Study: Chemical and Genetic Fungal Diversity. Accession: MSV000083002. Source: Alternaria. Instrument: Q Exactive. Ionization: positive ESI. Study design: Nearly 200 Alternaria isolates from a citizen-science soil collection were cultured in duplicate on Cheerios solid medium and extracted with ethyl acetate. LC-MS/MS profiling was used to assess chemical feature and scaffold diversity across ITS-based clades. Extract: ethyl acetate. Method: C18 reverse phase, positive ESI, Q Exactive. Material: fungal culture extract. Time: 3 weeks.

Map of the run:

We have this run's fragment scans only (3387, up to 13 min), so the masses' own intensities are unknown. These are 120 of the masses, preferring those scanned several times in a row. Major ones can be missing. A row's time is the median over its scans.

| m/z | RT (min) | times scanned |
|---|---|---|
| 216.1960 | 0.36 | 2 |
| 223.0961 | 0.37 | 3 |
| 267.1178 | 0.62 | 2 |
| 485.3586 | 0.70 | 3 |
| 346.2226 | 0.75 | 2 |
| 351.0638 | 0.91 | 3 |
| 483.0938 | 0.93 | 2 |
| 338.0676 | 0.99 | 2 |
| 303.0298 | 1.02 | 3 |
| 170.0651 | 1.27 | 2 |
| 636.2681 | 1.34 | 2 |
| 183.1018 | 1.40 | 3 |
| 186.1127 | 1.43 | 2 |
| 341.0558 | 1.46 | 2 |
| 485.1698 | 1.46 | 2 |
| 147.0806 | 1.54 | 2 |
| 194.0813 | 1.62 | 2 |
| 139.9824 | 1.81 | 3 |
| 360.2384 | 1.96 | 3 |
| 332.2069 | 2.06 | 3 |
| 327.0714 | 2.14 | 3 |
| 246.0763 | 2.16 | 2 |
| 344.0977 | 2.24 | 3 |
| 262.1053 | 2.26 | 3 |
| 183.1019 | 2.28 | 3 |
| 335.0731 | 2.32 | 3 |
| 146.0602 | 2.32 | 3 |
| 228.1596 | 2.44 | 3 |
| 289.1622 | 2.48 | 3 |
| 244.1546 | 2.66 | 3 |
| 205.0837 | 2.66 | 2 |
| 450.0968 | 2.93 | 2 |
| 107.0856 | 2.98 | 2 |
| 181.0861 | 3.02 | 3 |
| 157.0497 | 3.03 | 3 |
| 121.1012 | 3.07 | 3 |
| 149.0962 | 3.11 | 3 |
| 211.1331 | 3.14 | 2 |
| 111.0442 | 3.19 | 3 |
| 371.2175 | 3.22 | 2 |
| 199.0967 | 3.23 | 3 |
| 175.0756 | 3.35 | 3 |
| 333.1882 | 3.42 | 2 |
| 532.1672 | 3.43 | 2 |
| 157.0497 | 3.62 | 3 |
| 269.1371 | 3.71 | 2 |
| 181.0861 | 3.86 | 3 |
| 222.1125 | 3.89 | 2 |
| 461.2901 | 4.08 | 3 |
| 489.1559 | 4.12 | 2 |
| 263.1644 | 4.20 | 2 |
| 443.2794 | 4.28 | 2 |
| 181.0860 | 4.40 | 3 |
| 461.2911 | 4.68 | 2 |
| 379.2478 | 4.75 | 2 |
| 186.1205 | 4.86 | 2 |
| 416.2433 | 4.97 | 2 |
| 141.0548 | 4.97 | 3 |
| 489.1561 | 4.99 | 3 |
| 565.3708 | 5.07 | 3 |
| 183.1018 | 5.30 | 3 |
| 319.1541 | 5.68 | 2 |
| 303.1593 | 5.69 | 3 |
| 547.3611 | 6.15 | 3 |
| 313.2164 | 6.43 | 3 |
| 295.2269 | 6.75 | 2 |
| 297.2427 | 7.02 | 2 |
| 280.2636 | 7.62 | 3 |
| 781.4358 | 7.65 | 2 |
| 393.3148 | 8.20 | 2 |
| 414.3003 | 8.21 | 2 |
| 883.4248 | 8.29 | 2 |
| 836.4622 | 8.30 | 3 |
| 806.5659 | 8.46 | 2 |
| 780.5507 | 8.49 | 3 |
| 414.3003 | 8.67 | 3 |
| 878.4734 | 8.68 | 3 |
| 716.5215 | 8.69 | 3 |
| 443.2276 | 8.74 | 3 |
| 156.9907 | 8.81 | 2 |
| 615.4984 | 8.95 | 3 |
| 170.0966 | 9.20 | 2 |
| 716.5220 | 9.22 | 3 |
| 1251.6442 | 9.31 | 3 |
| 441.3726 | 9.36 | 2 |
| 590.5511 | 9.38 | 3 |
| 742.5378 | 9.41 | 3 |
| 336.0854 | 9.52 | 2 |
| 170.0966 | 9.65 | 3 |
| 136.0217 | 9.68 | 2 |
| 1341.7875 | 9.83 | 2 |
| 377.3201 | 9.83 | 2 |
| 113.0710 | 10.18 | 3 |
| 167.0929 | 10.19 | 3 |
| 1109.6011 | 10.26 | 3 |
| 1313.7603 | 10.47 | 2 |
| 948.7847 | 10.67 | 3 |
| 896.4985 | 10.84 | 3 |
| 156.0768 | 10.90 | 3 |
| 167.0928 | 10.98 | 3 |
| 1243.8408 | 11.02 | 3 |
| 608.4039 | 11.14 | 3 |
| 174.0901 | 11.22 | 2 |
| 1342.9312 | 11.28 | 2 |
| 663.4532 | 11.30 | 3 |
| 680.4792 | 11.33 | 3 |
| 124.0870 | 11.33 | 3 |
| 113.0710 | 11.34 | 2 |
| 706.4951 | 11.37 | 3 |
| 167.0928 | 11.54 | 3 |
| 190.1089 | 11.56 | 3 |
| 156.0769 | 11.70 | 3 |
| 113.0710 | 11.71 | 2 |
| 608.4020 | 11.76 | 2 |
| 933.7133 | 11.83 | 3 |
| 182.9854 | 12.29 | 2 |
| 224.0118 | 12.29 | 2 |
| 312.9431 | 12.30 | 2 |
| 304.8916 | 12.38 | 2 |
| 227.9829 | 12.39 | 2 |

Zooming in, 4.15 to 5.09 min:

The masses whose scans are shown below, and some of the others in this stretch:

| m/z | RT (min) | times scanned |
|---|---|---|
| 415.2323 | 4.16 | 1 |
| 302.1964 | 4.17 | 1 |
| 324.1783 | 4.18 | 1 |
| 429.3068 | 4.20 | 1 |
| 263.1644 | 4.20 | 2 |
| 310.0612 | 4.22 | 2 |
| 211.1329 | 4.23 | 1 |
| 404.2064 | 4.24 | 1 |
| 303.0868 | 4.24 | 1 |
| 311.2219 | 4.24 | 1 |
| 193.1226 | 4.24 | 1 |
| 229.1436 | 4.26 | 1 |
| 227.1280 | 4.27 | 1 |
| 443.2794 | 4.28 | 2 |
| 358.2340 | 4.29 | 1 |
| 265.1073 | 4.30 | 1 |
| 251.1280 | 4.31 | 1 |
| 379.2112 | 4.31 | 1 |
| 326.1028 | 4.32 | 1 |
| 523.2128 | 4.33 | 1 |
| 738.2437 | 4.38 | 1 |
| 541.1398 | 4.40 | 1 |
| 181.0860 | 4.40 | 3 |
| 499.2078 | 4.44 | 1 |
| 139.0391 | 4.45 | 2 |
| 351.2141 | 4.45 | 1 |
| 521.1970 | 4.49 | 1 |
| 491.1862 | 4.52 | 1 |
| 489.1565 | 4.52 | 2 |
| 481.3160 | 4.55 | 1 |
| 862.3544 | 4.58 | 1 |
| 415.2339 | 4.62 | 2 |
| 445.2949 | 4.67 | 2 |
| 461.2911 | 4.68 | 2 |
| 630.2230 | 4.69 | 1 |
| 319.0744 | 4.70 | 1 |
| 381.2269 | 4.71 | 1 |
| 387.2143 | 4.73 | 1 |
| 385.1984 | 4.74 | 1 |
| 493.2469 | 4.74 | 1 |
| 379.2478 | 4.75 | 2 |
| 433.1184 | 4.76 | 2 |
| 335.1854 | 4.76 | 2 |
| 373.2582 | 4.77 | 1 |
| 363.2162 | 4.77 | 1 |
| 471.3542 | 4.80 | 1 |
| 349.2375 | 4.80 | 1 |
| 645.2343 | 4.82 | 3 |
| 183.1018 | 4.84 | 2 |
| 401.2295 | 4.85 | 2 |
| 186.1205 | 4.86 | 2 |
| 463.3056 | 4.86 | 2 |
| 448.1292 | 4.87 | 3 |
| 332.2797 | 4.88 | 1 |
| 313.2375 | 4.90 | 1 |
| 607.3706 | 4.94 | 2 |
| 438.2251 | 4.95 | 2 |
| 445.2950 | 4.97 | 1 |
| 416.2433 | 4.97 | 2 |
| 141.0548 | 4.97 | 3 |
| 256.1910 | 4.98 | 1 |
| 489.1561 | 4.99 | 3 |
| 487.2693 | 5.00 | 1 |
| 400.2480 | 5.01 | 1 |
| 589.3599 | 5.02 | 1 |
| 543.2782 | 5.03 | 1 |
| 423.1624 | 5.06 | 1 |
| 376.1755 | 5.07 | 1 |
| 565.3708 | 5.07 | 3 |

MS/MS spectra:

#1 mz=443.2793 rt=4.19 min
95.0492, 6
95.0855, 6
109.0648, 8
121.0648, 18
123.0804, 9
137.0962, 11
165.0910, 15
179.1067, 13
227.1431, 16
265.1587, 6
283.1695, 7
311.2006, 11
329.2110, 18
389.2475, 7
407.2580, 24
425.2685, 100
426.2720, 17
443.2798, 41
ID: Composition C27H39O5+; not identified further. Estimated probability 1.00.
Peak assignments:
  443.2798 precursor
  425.2685 C27H37O4+ (loss of H2O)
  407.2580 C27H35O3+ (loss of 2 H2O)
  389.2475 C27H33O2+ (loss of 3 H2O)
  329.2110 C21H29O3+
  311.2006 C21H27O2+
  283.1695 C19H23O2+
  265.1587 C19H21O+
  227.1431 C16H19O+
  179.1067 C11H15O2+
  165.0910 C10H13O2+
  137.0962 C9H13O+
  123.0804 C8H11O+
  121.0648 C8H9O+
  109.0648 C7H9O+
  95.0855 C7H11+
  95.0492 C6H7O+

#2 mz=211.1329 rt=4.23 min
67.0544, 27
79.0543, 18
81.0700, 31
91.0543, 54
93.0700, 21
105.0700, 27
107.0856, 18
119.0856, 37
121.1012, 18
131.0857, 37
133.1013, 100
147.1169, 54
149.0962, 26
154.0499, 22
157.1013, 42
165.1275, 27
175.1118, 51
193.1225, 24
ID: Composition C12H19O3+; not identified further. Estimated probability 1.00.
Peak assignments:
  193.1225 C12H17O2+ (loss of H2O)
  175.1118 C12H15O+ (loss of 2 H2O)
  165.1275 C11H17O+ (loss of CH2O2)
  157.1013 C12H13+ (loss of 3 H2O)
  149.0962 C10H13O+ (loss of C2H6O2)
  147.1169 C11H15+ (loss of CH2O2 + H2O)
  133.1013 C10H13+ (loss of C2H6O3)
  131.0857 C10H11+
  121.1012 C9H13+ (loss of C3H6O3)
  119.0856 C9H11+ (loss of C3H8O3)
  107.0856 C8H11+
  105.0700 C8H9+
  93.0700 C7H9+
  91.0543 C7H7+
  81.0700 C6H9+
  79.0543 C6H7+
  67.0544 C5H7+

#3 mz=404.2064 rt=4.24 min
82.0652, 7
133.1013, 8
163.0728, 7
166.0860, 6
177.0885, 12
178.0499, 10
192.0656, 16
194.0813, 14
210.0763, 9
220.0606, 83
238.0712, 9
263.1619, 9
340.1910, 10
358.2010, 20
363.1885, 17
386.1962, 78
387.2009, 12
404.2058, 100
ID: C22H30NO6+; most likely C22H29NO6 as [M+H]+. No structure assigned. Estimated probability 0.95.
Peak assignments:
  404.2058 precursor
  386.1962 C22H28NO5+ (loss of H2O)
  358.2010 C21H28NO4+ (loss of CH2O2)
  340.1910 C21H26NO3+ (loss of CH2O2 + H2O)
  238.0712 C11H12NO5+
  220.0606 C11H10NO4+
  210.0763 C10H12NO4+
  194.0813 C10H12NO3+
  192.0656 C10H10NO3+
  178.0499 C9H8NO3+
  166.0860 C9H12NO2+
  133.1013 C10H13+
  82.0652 C5H8N+

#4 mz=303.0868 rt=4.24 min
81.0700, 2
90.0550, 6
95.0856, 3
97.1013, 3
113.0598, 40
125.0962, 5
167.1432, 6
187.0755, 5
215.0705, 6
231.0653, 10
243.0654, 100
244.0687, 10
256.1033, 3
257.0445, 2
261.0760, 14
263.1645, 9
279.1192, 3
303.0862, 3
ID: Composition C16H15O6+; not identified further. Estimated probability 1.00.
Peak assignments:
  303.0862 precursor
  261.0760 C14H13O5+ (loss of C2H2O)
  243.0654 C14H11O4+ (loss of C2H4O2)
  231.0653 C13H11O4+ (loss of C3H4O2)
  215.0705 C13H11O3+ (loss of C3H4O3)
  187.0755 C12H11O2+
  113.0598 C6H9O2+

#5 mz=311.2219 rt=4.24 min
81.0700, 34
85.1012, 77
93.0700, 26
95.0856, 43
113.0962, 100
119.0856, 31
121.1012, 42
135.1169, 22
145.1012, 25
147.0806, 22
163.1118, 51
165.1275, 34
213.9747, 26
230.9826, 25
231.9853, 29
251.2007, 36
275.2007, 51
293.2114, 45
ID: Composition C18H31O4+; not identified further. Estimated probability 1.00.
Peak assignments:
  293.2114 C18H29O3+ (loss of H2O)
  275.2007 C18H27O2+ (loss of 2 H2O)
  251.2007 C16H27O2+ (loss of C2H4O2)
  165.1275 C11H17O+
  163.1118 C11H15O+
  147.0806 C10H11O+
  145.1012 C11H13+
  135.1169 C10H15+
  121.1012 C9H13+
  119.0856 C9H11+
  113.0962 C7H13O+
  95.0856 C7H11+
  93.0700 C7H9+
  85.1012 C6H13+
  81.0700 C6H9+

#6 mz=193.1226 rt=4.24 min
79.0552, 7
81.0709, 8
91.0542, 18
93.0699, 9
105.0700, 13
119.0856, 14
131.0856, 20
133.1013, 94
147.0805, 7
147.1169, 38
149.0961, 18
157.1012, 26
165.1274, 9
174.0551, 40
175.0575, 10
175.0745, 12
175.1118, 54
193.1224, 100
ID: Composition C12H17O2+; not identified further. Estimated probability 1.00.
Peak assignments:
  193.1224 precursor
  175.1118 C12H15O+ (loss of H2O)
  165.1274 C11H17O+ (loss of CO)
  157.1012 C12H13+ (loss of 2 H2O)
  149.0961 C10H13O+ (loss of C2H4O)
  147.1169 C11H15+ (loss of CH2O2)
  147.0805 C10H11O+ (loss of C2H6O)
  133.1013 C10H13+ (loss of C2H4O2)
  131.0856 C10H11+ (loss of C2H6O2)
  119.0856 C9H11+ (loss of C3H6O2)
  105.0700 C8H9+ (loss of C4H8O2)
  93.0699 C7H9+
  91.0542 C7H7+
  81.0709 C6H9+
  79.0552 C6H7+

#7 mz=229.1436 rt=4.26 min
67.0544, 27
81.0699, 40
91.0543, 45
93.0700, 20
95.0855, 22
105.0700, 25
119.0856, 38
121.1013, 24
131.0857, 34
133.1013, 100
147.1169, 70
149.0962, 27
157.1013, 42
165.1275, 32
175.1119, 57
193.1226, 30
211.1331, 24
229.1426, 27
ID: Likely the lipid FA 12:2;O2 (C12H20O4, [M+H]+). Estimated probability 0.72.
Peak assignments:
  229.1426 precursor
  211.1331 C12H19O3+ (loss of H2O)
  193.1226 C12H17O2+ (loss of 2 H2O)
  175.1119 C12H15O+ (loss of 3 H2O)
  165.1275 C11H17O+ (loss of CH2O2 + H2O)
  157.1013 C12H13+
  149.0962 C10H13O+
  147.1169 C11H15+
  133.1013 C10H13+
  131.0857 C10H11+
  121.1013 C9H13+
  119.0856 C9H11+
  105.0700 C8H9+
  95.0855 C7H11+
  93.0700 C7H9+
  91.0543 C7H7+
  81.0699 C6H9+
  67.0544 C5H7+

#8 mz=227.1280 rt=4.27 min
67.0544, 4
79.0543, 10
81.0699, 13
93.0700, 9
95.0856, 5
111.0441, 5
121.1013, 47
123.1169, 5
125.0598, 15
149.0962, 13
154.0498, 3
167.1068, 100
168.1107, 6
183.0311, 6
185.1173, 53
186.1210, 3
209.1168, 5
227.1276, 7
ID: Composition C12H19O4+; not identified further. Estimated probability 1.00.
Peak assignments:
  227.1276 precursor
  209.1168 C12H17O3+ (loss of H2O)
  185.1173 C10H17O3+ (loss of C2H2O)
  167.1068 C10H15O2+ (loss of C2H4O2)
  149.0962 C10H13O+ (loss of C2H6O3)
  125.0598 C7H9O2+
  123.1169 C9H15+
  121.1013 C9H13+
  111.0441 C6H7O2+
  95.0856 C7H11+
  93.0700 C7H9+
  81.0699 C6H9+
  79.0543 C6H7+
  67.0544 C5H7+

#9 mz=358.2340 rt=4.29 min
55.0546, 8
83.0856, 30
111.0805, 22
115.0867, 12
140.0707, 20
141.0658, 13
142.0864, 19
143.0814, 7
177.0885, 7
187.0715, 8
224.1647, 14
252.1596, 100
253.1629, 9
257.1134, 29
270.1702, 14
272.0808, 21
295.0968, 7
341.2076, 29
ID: C17H32N3O5+; most likely C17H28N2O5 as [M+NH4]+. No structure assigned. Estimated probability 0.80.
Peak assignments:
  341.2076 C17H29N2O5+ (loss of NH3)
  270.1702 C14H24NO4+ (loss of C3H8N2O)
  257.1134 C11H17N2O5+
  252.1596 C14H22NO3+
  224.1647 C13H22NO2+
  187.0715 C7H11N2O4+
  143.0814 C6H11N2O2+
  142.0864 C7H12NO2+
  141.0658 C6H9N2O2+
  140.0707 C7H10NO2+
  115.0867 C5H11N2O+
  111.0805 C7H11O+
  83.0856 C6H11+
  55.0546 C4H7+

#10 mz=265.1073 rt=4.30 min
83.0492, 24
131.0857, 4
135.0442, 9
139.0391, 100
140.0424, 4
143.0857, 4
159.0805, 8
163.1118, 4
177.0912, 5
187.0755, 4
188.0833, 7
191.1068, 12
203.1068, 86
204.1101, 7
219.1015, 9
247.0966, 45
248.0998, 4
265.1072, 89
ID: Composition C14H17O5+; not identified further. Estimated probability 1.00.
Peak assignments:
  265.1072 precursor
  247.0966 C14H15O4+ (loss of H2O)
  219.1015 C13H15O3+ (loss of CH2O2)
  203.1068 C13H15O2+ (loss of CH2O3)
  191.1068 C12H15O2+ (loss of C2H2O3)
  177.0912 C11H13O2+ (loss of C3H4O3)
  159.0805 C11H11O+
  139.0391 C7H7O3+
  135.0442 C8H7O2+
  131.0857 C10H11+
  83.0492 C5H7O+

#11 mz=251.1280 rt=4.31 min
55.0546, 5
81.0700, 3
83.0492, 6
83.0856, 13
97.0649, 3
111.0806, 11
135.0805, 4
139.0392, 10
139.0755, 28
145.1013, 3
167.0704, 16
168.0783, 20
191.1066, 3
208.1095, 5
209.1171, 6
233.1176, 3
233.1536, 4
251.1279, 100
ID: C14H19O4+; most likely C14H18O4 as [M+H]+. No structure assigned. Estimated probability 0.93.
Peak assignments:
  251.1279 precursor
  233.1176 C14H17O3+ (loss of H2O)
  209.1171 C12H17O3+ (loss of C2H2O)
  208.1095 C12H16O3+•
  191.1066 C12H15O2+ (loss of C2H4O2)
  168.0783 C9H12O3+•
  167.0704 C9H11O3+ (loss of C5H8O)
  145.1013 C11H13+
  139.0755 C8H11O2+
  139.0392 C7H7O3+
  135.0805 C9H11O+
  111.0806 C7H11O+
  97.0649 C6H9O+
  83.0856 C6H11+
  83.0492 C5H7O+
  81.0700 C6H9+
  55.0546 C4H7+

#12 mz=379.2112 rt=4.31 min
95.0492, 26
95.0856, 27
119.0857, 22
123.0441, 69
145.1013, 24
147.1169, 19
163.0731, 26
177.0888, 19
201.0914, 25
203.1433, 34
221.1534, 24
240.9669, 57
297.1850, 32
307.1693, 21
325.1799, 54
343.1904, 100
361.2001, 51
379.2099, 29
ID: C21H31O6+; most likely C21H30O6 as [M+H]+. No structure assigned. Estimated probability 0.93.
Peak assignments:
  379.2099 precursor
  361.2001 C21H29O5+ (loss of H2O)
  343.1904 C21H27O4+ (loss of 2 H2O)
  325.1799 C21H25O3+ (loss of 3 H2O)
  307.1693 C21H23O2+
  297.1850 C20H25O2+
  221.1534 C14H21O2+
  203.1433 C14H19O+
  201.0914 C13H13O2+
  147.1169 C11H15+
  145.1013 C11H13+
  123.0441 C7H7O2+
  119.0857 C9H11+
  95.0856 C7H11+
  95.0492 C6H7O+

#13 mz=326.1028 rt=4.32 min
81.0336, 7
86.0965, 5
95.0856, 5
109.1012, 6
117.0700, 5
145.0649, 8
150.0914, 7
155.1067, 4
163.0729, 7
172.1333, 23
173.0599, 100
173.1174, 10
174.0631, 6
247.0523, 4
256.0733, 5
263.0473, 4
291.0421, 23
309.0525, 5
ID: Composition C18H16NO5+; not identified further. Estimated probability 1.00.
Peak assignments:
  173.0599 C11H9O2+
  145.0649 C10H9O+
  117.0700 C9H9+
  81.0336 C5H5O+

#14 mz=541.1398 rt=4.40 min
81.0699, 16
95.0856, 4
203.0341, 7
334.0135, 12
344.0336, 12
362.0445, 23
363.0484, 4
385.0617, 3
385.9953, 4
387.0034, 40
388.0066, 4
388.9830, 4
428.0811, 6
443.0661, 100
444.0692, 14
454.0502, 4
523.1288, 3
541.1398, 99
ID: Precursor ion composition C20H20F3N8O7+; no structure assigned.
Peak assignments:
  541.1398 precursor
  362.0445 C13H6F2N7O4+
  95.0856 C7H11+
  81.0699 C6H9+

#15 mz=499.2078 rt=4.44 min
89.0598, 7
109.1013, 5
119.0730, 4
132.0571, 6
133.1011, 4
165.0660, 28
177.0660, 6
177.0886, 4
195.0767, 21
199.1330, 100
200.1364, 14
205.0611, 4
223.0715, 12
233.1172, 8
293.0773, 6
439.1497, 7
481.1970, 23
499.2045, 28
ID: Composition C26H31N2O8+; not identified further. Estimated probability 0.93.
Peak assignments:
  499.2045 precursor
  481.1970 C26H29N2O7+ (loss of H2O)
  439.1497 C23H23N2O7+ (loss of C3H8O)
  293.0773 C13H13N2O6+
  233.1172 C14H17O3+
  223.0715 C10H11N2O4+
  199.1330 C11H19O3+
  195.0767 C9H11N2O3+
  177.0660 C9H9N2O2+
  165.0660 C8H9N2O2+
  109.1013 C8H13+
  89.0598 C4H9O2+

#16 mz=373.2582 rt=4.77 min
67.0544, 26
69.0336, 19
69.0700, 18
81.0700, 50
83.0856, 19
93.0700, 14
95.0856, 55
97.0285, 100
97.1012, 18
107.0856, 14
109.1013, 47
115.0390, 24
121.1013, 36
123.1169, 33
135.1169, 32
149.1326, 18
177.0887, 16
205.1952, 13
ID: C20H37O6+; most likely C20H36O6 as [M+H]+. No structure assigned. Estimated probability 0.84.
Peak assignments:
  205.1952 C15H25+
  149.1326 C11H17+
  135.1169 C10H15+
  123.1169 C9H15+
  121.1013 C9H13+
  115.0390 C5H7O3+
  109.1013 C8H13+
  107.0856 C8H11+
  97.1012 C7H13+
  97.0285 C5H5O2+
  95.0856 C7H11+
  93.0700 C7H9+
  83.0856 C6H11+
  81.0700 C6H9+
  69.0700 C5H9+
  69.0336 C4H5O+
  67.0544 C5H7+

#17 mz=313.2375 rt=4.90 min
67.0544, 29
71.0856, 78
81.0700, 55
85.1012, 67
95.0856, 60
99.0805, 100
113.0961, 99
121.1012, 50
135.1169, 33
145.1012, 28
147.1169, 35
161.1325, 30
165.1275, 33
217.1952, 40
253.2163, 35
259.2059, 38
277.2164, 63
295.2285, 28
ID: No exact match. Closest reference: FA 18:1;O2 ([M+H-H2O]+ 297.2424), shifted by +15.9949 (+O). Ion formula C18H33O4+. Probably an extra oxygen (hydroxylated or oxidized form); the site is not known. The scaffold is a hypothesis.
Peak assignments:
  277.2164 C18H29O2+ (loss of 2 H2O)
  259.2059 C18H27O+ (loss of 3 H2O)
  165.1275 C11H17O+
  161.1325 C12H17+
  147.1169 C11H15+
  145.1012 C11H13+
  135.1169 C10H15+
  121.1012 C9H13+
  113.0961 C7H13O+
  99.0805 C6H11O+
  95.0856 C7H11+
  85.1012 C6H13+
  81.0700 C6H9+
  71.0856 C5H11+
  67.0544 C5H7+

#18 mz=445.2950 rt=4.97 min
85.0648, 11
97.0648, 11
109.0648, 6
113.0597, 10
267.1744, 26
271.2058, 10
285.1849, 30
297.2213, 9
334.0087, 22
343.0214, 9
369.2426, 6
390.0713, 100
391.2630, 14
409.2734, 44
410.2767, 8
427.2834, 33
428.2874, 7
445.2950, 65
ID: C27H41O5+; most likely C27H40O5 as [M+H]+. No structure assigned. Estimated probability 0.78.
Peak assignments:
  445.2950 precursor
  427.2834 C27H39O4+ (loss of H2O)
  409.2734 C27H37O3+ (loss of 2 H2O)
  391.2630 C27H35O2+ (loss of 3 H2O)
  369.2426 C24H33O3+ (loss of C3H8O2)
  297.2213 C21H29O+
  285.1849 C19H25O2+
  271.2058 C19H27O+
  267.1744 C19H23O+
  113.0597 C6H9O2+
  109.0648 C7H9O+
  97.0648 C6H9O+
  85.0648 C5H9O+

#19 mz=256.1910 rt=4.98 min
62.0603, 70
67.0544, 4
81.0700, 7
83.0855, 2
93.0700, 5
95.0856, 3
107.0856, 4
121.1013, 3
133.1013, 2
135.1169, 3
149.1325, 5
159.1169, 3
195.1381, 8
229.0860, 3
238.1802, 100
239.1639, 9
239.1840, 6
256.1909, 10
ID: Tentatively the lipid NAE 12:2;O (C14H25NO3, [M+H]+). Estimated probability 0.54.
Peak assignments:
  256.1909 precursor
  239.1639 C14H23O3+ (loss of NH3)
  238.1802 C14H24NO2+ (loss of H2O)
  195.1381 C12H19O2+ (loss of C2H7NO)
  149.1325 C11H17+
  93.0700 C7H9+
  81.0700 C6H9+
  67.0544 C5H7+
  62.0603 C2H8NO+

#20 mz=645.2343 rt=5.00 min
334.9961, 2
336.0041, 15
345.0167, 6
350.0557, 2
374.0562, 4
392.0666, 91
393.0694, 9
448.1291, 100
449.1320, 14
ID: Best ion formula, uncertain: C33H39O13+. What was isolated is the M+2 isotope of that ion.

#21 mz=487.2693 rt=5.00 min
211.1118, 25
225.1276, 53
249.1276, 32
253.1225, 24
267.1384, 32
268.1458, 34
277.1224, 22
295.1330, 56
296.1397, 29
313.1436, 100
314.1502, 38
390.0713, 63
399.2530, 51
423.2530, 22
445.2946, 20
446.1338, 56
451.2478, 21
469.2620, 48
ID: Best ion formula, uncertain: C28H39O7+. Estimated probability 0.78.
Peak assignments:
  451.2478 C28H35O5+ (loss of 2 H2O)
  423.2530 C27H35O4+ (loss of CH2O2 + H2O)
  399.2530 C25H35O4+ (loss of C3H4O3)
  313.1436 C19H21O4+
  295.1330 C19H19O3+
  268.1458 C18H20O2+•
  267.1384 C18H19O2+
  253.1225 C17H17O2+
  249.1276 C18H17O+
  225.1276 C16H17O+
  211.1118 C15H15O+

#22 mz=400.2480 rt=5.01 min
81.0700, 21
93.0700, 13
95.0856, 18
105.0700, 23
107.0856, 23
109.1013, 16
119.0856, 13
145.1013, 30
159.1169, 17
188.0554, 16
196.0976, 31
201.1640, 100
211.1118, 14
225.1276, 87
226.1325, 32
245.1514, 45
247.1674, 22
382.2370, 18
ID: [M+H]+ of C24H33NO4; a weak lead is Altersetin, CC=CC=CC1C=CC2CC(C)CCC2C1(C)C(O)=C1C(=O)NC(C(C)O)C1=O or something close to it. Estimated probability 0.69.
Chance of each structure for C24H33NO4 [M+H]+:
  Altersetin, CC=CC=CC1C=CC2CC(C)CCC2C1(C)C(O)=C1C(=O)NC(C(C)O)C1=O, p=24%
  CC=CC=CC1C=CC2CC(C)CCC2C1(C)C(O)=C1C(=O)C(CO)N(C)C1=O, p=11%
  not listed, p=65%
Peak assignments:
  382.2370 C24H32NO3+ (loss of H2O)
  225.1276 C16H17O+
  211.1118 C15H15O+
  201.1640 C15H21+
  196.0976 C10H14NO3+
  159.1169 C12H15+
  145.1013 C11H13+
  119.0856 C9H11+
  109.1013 C8H13+
  107.0856 C8H11+
  105.0700 C8H9+
  95.0856 C7H11+
  93.0700 C7H9+
  81.0700 C6H9+

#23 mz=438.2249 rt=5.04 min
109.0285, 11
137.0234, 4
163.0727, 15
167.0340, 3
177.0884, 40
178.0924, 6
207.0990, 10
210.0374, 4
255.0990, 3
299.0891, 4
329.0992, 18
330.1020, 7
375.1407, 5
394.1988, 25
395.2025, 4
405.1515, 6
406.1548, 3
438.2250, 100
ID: C24H33NNaO5+; most likely C24H33NO5 as [M+Na]+. No structure assigned. This scan alone may not settle the call. Estimated probability 0.86.
Peak assignments:
  438.2250 precursor
  394.1988 C22H29NNaO4+ (loss of C2H4O)
  299.0891 C15H16NaO5+
  255.0990 C14H16NaO3+
  210.0374 C7H9NNaO5+
  207.0990 C10H16NaO3+
  177.0884 C9H14NaO2+
  167.0340 C8H7O4+
  163.0727 C8H12NaO2+
  137.0234 C7H5O3+
  109.0285 C6H5O2+

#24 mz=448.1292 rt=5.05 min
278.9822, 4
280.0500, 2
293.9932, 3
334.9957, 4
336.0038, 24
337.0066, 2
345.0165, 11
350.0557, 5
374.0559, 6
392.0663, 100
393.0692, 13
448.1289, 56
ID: Likely metal adduct ion. Estimated probability 0.50.

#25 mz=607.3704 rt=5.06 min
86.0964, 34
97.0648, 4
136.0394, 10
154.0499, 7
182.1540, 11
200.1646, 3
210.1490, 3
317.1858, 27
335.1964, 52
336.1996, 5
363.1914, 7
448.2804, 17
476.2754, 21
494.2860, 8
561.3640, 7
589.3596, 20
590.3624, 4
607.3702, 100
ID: C31H51N4O8+; most likely C31H50N4O8 as [M+H]+. No structure assigned. Estimated probability 0.87.
Peak assignments:
  607.3702 precursor
  589.3596 C31H49N4O7+ (loss of H2O)
  561.3640 C30H49N4O6+ (loss of CH2O2)
  494.2860 C25H40N3O7+
  476.2754 C25H38N3O6+
  448.2804 C24H38N3O5+
  363.1914 C19H27N2O5+
  335.1964 C18H27N2O4+
  317.1858 C18H25N2O3+
  210.1490 C12H20NO2+
  200.1646 C11H22NO2+
  182.1540 C11H20NO+
  154.0499 C7H8NO3+
  136.0394 C7H6NO2+
  97.0648 C6H9O+
  86.0964 C5H12N+

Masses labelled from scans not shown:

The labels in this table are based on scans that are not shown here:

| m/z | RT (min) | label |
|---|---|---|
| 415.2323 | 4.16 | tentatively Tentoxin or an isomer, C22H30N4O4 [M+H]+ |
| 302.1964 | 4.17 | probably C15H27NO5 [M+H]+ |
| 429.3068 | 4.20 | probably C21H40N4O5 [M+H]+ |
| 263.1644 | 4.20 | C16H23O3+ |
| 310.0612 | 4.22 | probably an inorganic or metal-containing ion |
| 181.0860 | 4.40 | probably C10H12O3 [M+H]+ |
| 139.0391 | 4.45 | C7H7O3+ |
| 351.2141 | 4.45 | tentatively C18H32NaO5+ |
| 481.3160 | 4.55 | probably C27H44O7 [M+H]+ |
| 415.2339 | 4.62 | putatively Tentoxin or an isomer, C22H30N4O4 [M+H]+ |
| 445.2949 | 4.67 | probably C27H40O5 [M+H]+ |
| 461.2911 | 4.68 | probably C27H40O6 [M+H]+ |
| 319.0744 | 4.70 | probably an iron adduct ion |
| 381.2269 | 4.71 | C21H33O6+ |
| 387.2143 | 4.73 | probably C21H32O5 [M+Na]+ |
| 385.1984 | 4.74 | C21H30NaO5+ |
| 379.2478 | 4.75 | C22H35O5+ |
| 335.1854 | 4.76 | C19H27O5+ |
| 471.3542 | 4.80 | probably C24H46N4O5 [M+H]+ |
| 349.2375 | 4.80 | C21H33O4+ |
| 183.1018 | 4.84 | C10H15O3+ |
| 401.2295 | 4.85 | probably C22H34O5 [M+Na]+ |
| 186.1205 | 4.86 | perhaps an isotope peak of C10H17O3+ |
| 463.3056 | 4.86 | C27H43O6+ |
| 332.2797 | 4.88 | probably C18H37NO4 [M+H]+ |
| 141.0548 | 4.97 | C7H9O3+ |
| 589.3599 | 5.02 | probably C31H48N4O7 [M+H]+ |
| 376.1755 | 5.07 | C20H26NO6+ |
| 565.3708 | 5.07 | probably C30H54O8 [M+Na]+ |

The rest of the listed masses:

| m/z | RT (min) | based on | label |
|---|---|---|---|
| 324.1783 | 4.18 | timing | probably [M+Na]+ of the molecule that gives 302.1964 (C15H27NO5) |
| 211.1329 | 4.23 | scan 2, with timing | probably [M+H-H2O]+ of the molecule that gives 229.1436 (likely FA 12:2;O2) |
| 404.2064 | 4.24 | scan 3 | probably C22H29NO6 [M+H]+ |
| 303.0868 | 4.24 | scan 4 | C16H15O6+ |
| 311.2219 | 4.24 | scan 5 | C18H31O4+ |
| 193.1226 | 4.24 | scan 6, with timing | probably [M+H-2H2O]+ of the molecule that gives 229.1436 (likely FA 12:2;O2) |
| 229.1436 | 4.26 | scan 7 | likely FA 12:2;O2, C12H20O4 [M+H]+ |
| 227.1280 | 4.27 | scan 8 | C12H19O4+ |
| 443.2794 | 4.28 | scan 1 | C27H39O5+ |
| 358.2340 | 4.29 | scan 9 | probably C17H28N2O5 [M+NH4]+ |
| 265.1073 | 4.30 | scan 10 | C14H17O5+ |
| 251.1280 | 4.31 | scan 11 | probably C14H18O4 [M+H]+ |
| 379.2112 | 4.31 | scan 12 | probably C21H30O6 [M+H]+ |
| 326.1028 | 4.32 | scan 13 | C18H16NO5+ |
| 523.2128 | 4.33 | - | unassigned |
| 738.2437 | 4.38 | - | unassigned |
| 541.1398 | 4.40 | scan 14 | C20H20F3N8O7+ |
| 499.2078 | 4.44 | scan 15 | C26H31N2O8+ |
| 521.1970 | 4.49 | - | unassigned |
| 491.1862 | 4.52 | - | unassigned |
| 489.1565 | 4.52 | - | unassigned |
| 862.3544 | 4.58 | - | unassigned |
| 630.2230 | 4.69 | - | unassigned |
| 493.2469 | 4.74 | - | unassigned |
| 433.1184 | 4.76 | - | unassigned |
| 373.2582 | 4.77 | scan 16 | probably C20H36O6 [M+H]+ |
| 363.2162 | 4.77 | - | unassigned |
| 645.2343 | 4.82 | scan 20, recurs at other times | perhaps an isotope peak of C33H39O13+ (perhaps background, or a peak's tail) |
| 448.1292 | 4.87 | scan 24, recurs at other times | probably a metal adduct ion (perhaps background, or a peak's tail) |
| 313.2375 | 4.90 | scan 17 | C18H33O4+ |
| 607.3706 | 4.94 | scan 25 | probably C31H50N4O8 [M+H]+ |
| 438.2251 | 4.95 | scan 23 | probably C24H33NO5 [M+Na]+ |
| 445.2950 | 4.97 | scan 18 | probably C27H40O5 [M+H]+ |
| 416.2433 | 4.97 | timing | probably [M+H]+ of the molecule that gives 438.2251 (C24H33NO5) |
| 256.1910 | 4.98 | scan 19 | tentatively NAE 12:2;O, C14H25NO3 [M+H]+ |
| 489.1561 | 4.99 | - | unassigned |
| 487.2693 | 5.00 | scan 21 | tentatively C28H39O7+ |
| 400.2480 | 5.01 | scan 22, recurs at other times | tentatively Altersetin or an isomer, C24H33NO4 [M+H]+ (perhaps background, or a peak's tail) |
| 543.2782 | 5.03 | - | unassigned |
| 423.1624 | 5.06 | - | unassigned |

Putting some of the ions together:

- At 4.17 min, 2 masses probably come from one molecule, C15H27NO5: 302.1964 [M+H]+ and 324.1783 [M+Na]+.
- At 4.26 min, 3 masses probably come from one molecule, likely FA 12:2;O2 (C12H20O4): 229.1436 [M+H]+, 211.1329 [M+H-H2O]+ and 193.1226 [M+H-2H2O]+.
- At 4.95 min, 2 masses probably come from one molecule, C24H33NO5: 438.2251 [M+Na]+ and 416.2433 [M+H]+.